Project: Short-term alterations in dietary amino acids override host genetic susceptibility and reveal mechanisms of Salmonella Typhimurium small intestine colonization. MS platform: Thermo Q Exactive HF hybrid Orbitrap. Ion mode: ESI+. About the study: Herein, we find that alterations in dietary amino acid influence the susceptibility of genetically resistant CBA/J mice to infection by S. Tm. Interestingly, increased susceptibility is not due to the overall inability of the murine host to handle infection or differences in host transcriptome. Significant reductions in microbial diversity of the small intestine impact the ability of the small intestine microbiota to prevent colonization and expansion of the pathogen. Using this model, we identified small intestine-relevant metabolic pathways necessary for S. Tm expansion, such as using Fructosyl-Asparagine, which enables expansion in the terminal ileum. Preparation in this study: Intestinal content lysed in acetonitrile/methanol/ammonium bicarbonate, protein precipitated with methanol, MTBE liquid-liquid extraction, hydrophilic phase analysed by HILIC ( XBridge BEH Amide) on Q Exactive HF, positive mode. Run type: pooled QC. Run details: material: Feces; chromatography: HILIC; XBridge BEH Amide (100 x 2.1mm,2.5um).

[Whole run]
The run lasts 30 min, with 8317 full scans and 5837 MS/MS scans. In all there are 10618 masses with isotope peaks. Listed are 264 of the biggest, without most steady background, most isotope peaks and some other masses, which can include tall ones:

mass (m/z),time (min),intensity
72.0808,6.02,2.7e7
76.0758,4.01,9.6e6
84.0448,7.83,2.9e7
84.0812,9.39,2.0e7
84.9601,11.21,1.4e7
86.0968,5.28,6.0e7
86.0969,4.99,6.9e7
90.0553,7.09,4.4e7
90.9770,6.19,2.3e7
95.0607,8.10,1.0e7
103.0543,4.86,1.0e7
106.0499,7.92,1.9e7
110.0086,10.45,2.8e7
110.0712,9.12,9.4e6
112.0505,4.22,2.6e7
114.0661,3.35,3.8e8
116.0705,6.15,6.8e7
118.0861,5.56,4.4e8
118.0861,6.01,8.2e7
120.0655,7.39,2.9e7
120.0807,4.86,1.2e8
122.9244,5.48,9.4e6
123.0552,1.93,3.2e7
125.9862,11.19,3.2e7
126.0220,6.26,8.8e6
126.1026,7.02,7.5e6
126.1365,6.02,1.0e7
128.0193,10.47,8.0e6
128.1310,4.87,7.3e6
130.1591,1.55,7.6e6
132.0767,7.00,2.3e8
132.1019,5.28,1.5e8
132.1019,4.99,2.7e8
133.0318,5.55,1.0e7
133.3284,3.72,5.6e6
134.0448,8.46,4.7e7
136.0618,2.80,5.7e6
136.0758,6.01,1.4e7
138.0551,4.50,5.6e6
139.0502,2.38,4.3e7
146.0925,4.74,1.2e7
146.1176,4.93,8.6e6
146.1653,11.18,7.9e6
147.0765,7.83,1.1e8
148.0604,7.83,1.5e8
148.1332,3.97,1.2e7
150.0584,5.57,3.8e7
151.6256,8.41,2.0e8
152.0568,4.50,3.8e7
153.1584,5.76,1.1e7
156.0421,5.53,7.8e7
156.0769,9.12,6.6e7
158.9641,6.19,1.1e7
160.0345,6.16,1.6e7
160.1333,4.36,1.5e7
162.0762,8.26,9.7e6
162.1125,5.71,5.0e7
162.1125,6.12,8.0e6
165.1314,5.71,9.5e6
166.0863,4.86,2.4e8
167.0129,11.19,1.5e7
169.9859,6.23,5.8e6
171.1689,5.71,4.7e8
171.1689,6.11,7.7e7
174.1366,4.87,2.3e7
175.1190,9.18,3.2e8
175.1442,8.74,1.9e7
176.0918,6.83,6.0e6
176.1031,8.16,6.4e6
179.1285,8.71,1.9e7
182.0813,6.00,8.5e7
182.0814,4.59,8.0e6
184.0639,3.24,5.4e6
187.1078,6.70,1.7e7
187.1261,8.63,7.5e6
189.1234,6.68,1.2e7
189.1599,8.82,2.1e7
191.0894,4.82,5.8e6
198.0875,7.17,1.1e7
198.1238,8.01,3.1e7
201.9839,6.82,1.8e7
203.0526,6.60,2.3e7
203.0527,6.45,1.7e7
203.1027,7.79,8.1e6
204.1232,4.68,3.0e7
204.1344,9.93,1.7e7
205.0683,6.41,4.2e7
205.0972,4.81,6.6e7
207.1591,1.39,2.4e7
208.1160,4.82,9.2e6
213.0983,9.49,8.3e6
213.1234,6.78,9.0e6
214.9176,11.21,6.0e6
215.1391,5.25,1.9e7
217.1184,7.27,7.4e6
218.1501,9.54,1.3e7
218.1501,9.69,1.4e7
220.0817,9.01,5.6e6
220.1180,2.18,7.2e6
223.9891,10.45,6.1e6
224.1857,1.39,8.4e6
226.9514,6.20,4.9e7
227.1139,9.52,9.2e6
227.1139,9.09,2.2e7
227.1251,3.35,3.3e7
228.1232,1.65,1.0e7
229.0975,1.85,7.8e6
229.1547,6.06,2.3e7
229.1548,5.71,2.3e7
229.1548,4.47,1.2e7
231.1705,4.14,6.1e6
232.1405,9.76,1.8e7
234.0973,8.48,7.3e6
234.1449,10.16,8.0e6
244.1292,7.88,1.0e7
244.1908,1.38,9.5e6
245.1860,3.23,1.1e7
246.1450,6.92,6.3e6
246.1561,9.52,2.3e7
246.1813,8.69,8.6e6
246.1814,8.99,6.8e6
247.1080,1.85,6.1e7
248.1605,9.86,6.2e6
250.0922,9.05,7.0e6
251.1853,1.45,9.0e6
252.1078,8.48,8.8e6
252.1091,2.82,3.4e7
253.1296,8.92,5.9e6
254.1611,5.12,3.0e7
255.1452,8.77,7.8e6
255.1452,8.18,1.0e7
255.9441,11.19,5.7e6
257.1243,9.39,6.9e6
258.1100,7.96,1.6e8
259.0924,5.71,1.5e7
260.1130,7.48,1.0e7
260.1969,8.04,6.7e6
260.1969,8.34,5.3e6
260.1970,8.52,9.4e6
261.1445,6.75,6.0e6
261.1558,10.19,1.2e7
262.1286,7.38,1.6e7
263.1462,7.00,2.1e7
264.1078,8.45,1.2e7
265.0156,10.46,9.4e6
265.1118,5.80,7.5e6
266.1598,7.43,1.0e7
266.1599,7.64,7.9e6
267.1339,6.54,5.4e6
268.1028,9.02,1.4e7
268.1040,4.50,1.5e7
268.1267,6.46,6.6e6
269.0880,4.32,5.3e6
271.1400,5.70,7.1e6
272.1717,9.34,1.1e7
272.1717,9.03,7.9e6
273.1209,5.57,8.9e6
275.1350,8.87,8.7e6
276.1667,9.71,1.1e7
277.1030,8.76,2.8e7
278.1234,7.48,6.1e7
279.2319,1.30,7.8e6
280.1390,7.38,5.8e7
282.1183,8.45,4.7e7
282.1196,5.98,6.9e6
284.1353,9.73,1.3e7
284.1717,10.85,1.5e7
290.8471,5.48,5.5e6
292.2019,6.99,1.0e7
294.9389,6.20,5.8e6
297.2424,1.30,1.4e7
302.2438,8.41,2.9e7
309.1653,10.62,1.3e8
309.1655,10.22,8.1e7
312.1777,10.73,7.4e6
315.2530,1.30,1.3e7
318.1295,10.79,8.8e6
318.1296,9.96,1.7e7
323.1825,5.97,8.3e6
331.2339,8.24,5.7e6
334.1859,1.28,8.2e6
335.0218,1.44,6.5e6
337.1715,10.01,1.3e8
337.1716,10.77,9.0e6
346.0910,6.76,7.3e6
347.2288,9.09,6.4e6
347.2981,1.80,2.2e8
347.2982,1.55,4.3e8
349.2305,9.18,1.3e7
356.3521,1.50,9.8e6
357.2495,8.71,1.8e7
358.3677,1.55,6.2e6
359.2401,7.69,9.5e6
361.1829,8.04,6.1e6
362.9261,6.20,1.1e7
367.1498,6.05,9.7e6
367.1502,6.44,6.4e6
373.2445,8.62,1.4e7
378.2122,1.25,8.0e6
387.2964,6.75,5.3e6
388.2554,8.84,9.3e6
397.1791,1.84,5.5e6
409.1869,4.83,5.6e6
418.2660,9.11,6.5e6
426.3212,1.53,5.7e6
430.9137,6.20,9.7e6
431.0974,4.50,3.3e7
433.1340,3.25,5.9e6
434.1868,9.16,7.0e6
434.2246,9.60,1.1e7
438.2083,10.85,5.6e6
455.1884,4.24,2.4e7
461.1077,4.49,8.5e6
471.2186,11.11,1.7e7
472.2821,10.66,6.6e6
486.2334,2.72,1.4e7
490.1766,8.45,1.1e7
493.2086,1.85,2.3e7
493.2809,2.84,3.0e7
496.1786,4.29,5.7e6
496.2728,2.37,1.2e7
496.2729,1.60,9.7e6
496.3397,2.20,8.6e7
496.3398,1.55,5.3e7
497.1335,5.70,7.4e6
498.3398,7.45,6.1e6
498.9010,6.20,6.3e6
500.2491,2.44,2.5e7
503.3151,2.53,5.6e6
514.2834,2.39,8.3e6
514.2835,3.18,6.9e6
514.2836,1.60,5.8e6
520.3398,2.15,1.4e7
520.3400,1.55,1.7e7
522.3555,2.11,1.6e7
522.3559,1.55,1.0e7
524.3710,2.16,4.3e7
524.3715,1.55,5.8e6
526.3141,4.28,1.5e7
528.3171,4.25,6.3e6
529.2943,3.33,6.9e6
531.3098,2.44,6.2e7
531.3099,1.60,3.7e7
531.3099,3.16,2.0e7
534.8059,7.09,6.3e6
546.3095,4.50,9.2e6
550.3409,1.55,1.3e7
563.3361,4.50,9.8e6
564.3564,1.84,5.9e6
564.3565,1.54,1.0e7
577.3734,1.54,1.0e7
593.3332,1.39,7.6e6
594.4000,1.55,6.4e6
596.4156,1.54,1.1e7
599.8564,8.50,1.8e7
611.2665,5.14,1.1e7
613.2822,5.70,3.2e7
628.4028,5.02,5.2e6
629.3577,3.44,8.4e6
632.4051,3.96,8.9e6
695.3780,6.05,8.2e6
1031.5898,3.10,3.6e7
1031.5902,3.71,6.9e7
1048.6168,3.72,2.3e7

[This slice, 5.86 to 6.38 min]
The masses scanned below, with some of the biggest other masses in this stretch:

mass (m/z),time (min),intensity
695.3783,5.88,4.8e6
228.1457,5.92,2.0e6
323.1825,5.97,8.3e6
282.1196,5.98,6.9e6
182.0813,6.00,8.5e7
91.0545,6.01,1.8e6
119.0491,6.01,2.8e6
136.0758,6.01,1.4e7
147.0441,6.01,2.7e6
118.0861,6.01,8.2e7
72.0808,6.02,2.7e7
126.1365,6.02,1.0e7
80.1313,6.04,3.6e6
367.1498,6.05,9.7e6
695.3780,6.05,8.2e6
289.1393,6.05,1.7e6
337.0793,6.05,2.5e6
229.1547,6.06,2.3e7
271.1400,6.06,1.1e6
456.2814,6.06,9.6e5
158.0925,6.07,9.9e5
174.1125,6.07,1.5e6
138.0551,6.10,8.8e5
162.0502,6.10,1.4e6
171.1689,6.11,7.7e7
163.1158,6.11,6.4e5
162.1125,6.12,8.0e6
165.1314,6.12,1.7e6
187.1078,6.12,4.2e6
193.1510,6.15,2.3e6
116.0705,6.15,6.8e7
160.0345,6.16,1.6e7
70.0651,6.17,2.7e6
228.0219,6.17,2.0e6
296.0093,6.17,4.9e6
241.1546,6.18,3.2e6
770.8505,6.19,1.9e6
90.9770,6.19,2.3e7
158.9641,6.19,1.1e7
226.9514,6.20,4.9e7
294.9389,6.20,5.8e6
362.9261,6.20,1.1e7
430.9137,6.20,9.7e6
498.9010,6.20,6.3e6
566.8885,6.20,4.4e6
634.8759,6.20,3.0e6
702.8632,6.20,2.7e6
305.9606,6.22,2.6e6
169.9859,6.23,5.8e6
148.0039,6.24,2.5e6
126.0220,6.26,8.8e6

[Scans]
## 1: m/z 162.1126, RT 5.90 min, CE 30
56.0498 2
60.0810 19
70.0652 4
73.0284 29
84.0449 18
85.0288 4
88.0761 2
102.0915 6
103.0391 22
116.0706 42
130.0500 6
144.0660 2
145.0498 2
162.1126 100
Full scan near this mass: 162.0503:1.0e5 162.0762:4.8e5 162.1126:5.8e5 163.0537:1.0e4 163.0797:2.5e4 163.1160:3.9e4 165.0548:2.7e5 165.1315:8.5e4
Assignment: The ion is C7H16NO3+. Class: Organonitrogen compounds.

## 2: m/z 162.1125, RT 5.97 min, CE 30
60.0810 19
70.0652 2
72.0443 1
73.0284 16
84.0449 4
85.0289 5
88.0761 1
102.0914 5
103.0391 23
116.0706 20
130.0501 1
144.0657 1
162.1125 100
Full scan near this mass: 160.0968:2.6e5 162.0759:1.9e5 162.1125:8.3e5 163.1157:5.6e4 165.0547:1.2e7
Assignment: The ion is C7H16NO3+. Class: Organonitrogen compounds.

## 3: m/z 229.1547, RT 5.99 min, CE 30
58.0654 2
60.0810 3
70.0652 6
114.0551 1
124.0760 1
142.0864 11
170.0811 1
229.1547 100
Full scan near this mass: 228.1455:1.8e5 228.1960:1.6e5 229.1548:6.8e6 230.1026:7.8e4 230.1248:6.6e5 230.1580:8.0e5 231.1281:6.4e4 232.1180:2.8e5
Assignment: The ion is C11H21N2O3+. Class: Carboxylic acids and derivatives. Possibly formed in the source.

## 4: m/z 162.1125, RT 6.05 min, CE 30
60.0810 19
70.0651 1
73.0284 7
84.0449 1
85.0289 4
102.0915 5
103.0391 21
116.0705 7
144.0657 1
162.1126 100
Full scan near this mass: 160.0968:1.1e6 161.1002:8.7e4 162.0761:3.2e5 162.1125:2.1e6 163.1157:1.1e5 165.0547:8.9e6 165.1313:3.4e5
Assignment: The ion is C7H16NO3+.

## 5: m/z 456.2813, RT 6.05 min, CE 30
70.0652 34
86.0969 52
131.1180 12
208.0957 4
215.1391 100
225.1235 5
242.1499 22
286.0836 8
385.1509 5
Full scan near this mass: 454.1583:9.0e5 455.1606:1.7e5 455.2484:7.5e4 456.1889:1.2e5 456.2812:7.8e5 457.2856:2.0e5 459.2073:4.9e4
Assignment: Likely formula C21H37N5O6 ([M+H]+, ion C21H38N5O6+). Class: Polypeptides.
Structure candidates for C21H37N5O6 [M+H]+, most likely first:
- 18% CCC(C)C(N)C(=O)NC(CCC(N)=O)C(=O)N1CCCC1C(=O)NC(C(=O)O)C(C)C (in silico)
- 82% something else

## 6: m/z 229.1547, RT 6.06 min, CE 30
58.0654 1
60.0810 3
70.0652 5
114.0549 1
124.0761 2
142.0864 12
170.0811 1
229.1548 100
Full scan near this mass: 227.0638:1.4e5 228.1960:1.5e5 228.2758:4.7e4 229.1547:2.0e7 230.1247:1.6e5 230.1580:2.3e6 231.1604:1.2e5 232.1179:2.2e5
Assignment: The ion is C11H21N2O3+. Possibly formed in the source.

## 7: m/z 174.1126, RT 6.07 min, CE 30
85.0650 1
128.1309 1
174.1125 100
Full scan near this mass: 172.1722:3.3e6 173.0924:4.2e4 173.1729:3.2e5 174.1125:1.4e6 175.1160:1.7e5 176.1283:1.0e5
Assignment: Best ion formula, uncertain: C8H16NO3+.

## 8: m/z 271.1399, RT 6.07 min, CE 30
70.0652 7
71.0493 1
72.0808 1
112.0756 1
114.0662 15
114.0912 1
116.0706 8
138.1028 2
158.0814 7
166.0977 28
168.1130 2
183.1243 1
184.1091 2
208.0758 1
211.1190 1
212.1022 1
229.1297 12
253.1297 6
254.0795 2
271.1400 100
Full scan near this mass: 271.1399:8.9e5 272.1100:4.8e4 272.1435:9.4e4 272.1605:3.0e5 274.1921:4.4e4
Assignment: Likely formula C11H18N4O4 ([M+H]+, ion C11H19N4O4+). Class: Carboxylic acids and derivatives.
Structure candidates for C11H18N4O4 [M+H]+, most likely first:
- 20% CC(=O)NC(CCCN=C1NC(=O)C(C)N1)C(=O)O (in silico)
- 80% something else

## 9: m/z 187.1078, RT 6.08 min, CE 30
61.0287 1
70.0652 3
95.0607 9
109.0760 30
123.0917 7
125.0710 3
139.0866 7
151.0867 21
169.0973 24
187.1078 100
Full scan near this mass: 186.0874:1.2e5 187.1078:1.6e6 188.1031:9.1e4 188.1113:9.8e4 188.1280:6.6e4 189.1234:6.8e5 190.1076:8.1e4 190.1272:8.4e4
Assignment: Likely formula C8H14N2O3 ([M+H]+, ion C8H15N2O3+). Class: Azoles.

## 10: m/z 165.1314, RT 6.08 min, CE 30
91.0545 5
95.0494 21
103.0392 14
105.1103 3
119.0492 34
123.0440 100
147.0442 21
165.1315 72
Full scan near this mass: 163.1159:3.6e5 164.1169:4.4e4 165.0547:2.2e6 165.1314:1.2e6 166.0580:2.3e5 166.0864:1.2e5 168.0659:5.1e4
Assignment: No annotation. The spectrum may be mixed.

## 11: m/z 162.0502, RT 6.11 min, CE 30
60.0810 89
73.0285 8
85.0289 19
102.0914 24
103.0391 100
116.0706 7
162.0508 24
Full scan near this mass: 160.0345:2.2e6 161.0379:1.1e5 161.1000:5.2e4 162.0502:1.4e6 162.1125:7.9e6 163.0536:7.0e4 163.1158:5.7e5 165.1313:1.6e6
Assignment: Not annotated. The spectrum may be mixed.

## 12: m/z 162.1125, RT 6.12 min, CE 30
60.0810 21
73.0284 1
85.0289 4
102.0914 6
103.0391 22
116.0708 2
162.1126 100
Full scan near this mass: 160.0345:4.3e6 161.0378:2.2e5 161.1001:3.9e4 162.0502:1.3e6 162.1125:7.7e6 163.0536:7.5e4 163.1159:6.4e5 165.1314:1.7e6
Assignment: The ion is C7H16NO3+.

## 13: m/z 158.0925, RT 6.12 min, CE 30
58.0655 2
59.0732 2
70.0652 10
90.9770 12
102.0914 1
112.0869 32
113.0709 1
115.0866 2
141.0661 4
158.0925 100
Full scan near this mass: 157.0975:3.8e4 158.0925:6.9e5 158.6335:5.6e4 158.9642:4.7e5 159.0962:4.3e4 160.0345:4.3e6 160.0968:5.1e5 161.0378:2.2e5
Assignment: Likely formula C6H11N3O2 ([M+H]+, ion C6H12N3O2+). Class: Carboxylic acids and derivatives.
Structure candidates for C6H11N3O2 [M+H]+, most likely first:
- 30% 2-amino-5-(cyanoamino)pentanoic acid, N#CNCCCC(N)C(=O)O
- 23% NC1=NCCCC(C(=O)O)N1
- 4% 2-amino-2-(propyliminomethylimino)acetic acid, CCCN=CN=C(N)C(=O)O
- 43% something else

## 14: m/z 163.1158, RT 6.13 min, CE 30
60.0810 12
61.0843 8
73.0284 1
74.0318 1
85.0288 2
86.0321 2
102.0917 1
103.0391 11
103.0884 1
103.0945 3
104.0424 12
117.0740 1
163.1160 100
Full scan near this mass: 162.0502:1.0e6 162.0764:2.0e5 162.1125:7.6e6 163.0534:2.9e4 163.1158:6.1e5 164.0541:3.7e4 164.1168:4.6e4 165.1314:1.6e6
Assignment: Neutral losses: C3H9N to 104.0424, C2H4O2 to 103.0945. The ion is C7H16NO3+. What was isolated is the M+1 isotope of that ion.

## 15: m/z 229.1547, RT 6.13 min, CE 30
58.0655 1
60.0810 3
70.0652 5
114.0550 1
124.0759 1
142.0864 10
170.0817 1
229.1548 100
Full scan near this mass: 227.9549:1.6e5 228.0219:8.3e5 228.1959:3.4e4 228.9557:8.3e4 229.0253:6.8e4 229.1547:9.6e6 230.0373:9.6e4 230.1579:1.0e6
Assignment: Neutral losses: C3H9N to 170.0817. Likely Tmap, CC(C(=O)N1CCCC1C(=O)[O-])[N+](C)(C)C (C11H21N2O3, [M]+).
Structure candidates for C11H20N2O3 [M]+, most likely first:
- 71% Tmap, CC(C(=O)N1CCCC1C(=O)[O-])[N+](C)(C)C
- 29% something else

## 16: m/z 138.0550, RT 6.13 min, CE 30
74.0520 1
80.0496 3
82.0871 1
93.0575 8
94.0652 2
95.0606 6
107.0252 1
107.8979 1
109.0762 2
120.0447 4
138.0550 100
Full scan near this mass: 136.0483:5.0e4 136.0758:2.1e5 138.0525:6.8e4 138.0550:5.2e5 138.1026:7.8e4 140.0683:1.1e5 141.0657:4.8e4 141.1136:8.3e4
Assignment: The ion is C7H8NO2+.

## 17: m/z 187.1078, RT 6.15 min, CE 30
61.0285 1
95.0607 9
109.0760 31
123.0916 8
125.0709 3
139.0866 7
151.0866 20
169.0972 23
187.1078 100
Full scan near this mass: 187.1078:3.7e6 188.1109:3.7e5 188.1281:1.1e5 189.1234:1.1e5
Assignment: Likely formula C8H14N2O3 ([M+H]+, ion C8H15N2O3+). Class: Azoles.

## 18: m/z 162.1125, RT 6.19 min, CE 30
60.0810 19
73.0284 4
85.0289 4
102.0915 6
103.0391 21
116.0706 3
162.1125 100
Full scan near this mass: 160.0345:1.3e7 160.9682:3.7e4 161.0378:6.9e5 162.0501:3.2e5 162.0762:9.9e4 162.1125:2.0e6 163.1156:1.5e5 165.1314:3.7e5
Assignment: The ion is C7H16NO3+.

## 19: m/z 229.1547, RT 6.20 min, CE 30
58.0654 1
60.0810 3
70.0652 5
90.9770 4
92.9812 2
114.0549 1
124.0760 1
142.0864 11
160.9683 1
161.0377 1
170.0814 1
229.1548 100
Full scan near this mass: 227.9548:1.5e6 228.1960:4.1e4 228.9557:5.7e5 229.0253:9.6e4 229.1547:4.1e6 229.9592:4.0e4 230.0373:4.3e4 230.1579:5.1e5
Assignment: Tentatively Tmap, CC(C(=O)N1CCCC1C(=O)[O-])[N+](C)(C)C (C11H21N2O3, [M]+). Class: Carboxylic acids and derivatives.
Structure candidates for C11H20N2O3 [M]+, most likely first:
- 69% Tmap, CC(C(=O)N1CCCC1C(=O)[O-])[N+](C)(C)C
- 31% something else

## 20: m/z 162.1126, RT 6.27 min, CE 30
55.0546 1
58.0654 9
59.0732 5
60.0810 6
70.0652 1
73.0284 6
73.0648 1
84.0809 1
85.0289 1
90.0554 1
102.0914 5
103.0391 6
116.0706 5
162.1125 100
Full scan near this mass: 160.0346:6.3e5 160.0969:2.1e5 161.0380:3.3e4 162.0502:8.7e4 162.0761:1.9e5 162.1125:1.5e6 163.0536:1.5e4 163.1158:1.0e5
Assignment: The ion is C7H16NO3+.

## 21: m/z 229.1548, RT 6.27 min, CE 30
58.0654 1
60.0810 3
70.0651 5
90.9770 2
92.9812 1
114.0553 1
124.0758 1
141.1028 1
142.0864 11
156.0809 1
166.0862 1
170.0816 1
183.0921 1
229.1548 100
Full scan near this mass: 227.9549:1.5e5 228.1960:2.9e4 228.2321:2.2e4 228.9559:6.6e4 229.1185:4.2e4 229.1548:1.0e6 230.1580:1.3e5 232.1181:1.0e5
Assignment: Tentatively Tmap, CC(C(=O)N1CCCC1C(=O)[O-])[N+](C)(C)C (C11H21N2O3, [M]+).
Structure candidates for C11H20N2O3 [M]+, most likely first:
- 69% Tmap, CC(C(=O)N1CCCC1C(=O)[O-])[N+](C)(C)C
- 31% something else

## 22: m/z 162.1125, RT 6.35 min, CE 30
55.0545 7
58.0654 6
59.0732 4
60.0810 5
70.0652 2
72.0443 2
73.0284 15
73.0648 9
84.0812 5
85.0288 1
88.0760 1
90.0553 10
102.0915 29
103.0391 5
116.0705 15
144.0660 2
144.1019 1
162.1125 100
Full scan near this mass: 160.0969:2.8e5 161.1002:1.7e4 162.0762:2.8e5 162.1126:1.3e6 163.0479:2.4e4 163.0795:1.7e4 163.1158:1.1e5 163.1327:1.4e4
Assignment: The ion is C7H16NO3+.

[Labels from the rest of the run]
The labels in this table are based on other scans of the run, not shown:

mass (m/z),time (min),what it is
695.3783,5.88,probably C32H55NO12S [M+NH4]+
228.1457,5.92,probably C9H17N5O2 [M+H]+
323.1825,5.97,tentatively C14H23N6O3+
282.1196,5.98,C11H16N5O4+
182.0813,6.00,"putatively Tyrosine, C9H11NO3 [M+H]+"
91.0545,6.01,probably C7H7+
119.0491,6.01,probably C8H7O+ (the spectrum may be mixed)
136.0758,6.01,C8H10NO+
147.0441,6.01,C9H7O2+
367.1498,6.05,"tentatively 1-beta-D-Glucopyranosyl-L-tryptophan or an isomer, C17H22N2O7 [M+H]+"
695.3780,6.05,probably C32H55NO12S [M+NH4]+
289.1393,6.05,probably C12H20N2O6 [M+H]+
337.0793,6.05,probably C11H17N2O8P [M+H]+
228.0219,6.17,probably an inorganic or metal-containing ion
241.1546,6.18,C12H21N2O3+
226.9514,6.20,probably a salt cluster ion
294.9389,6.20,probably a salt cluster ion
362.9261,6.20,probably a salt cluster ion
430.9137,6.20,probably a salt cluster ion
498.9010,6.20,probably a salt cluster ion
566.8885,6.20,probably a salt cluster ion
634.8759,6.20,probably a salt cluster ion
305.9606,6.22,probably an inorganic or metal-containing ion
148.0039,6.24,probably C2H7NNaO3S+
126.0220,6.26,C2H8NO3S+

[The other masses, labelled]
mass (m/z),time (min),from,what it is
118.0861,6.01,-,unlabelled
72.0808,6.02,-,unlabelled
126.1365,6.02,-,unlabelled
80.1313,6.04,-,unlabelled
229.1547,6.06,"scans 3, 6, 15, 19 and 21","likely Tmap, C11H21N2O3 [M]+"
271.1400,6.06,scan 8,probably C11H18N4O4 [M+H]+
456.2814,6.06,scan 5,probably C21H37N5O6 [M+H]+
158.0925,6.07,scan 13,probably C6H11N3O2 [M+H]+
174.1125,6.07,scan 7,tentatively C8H16NO3+
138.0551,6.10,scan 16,C7H8NO2+
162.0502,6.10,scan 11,unlabelled
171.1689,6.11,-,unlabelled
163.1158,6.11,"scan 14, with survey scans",probably an isotope peak of 162.1125
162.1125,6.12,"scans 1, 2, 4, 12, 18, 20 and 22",C7H16NO3+
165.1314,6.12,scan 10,unlabelled
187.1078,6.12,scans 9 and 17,probably C8H14N2O3 [M+H]+
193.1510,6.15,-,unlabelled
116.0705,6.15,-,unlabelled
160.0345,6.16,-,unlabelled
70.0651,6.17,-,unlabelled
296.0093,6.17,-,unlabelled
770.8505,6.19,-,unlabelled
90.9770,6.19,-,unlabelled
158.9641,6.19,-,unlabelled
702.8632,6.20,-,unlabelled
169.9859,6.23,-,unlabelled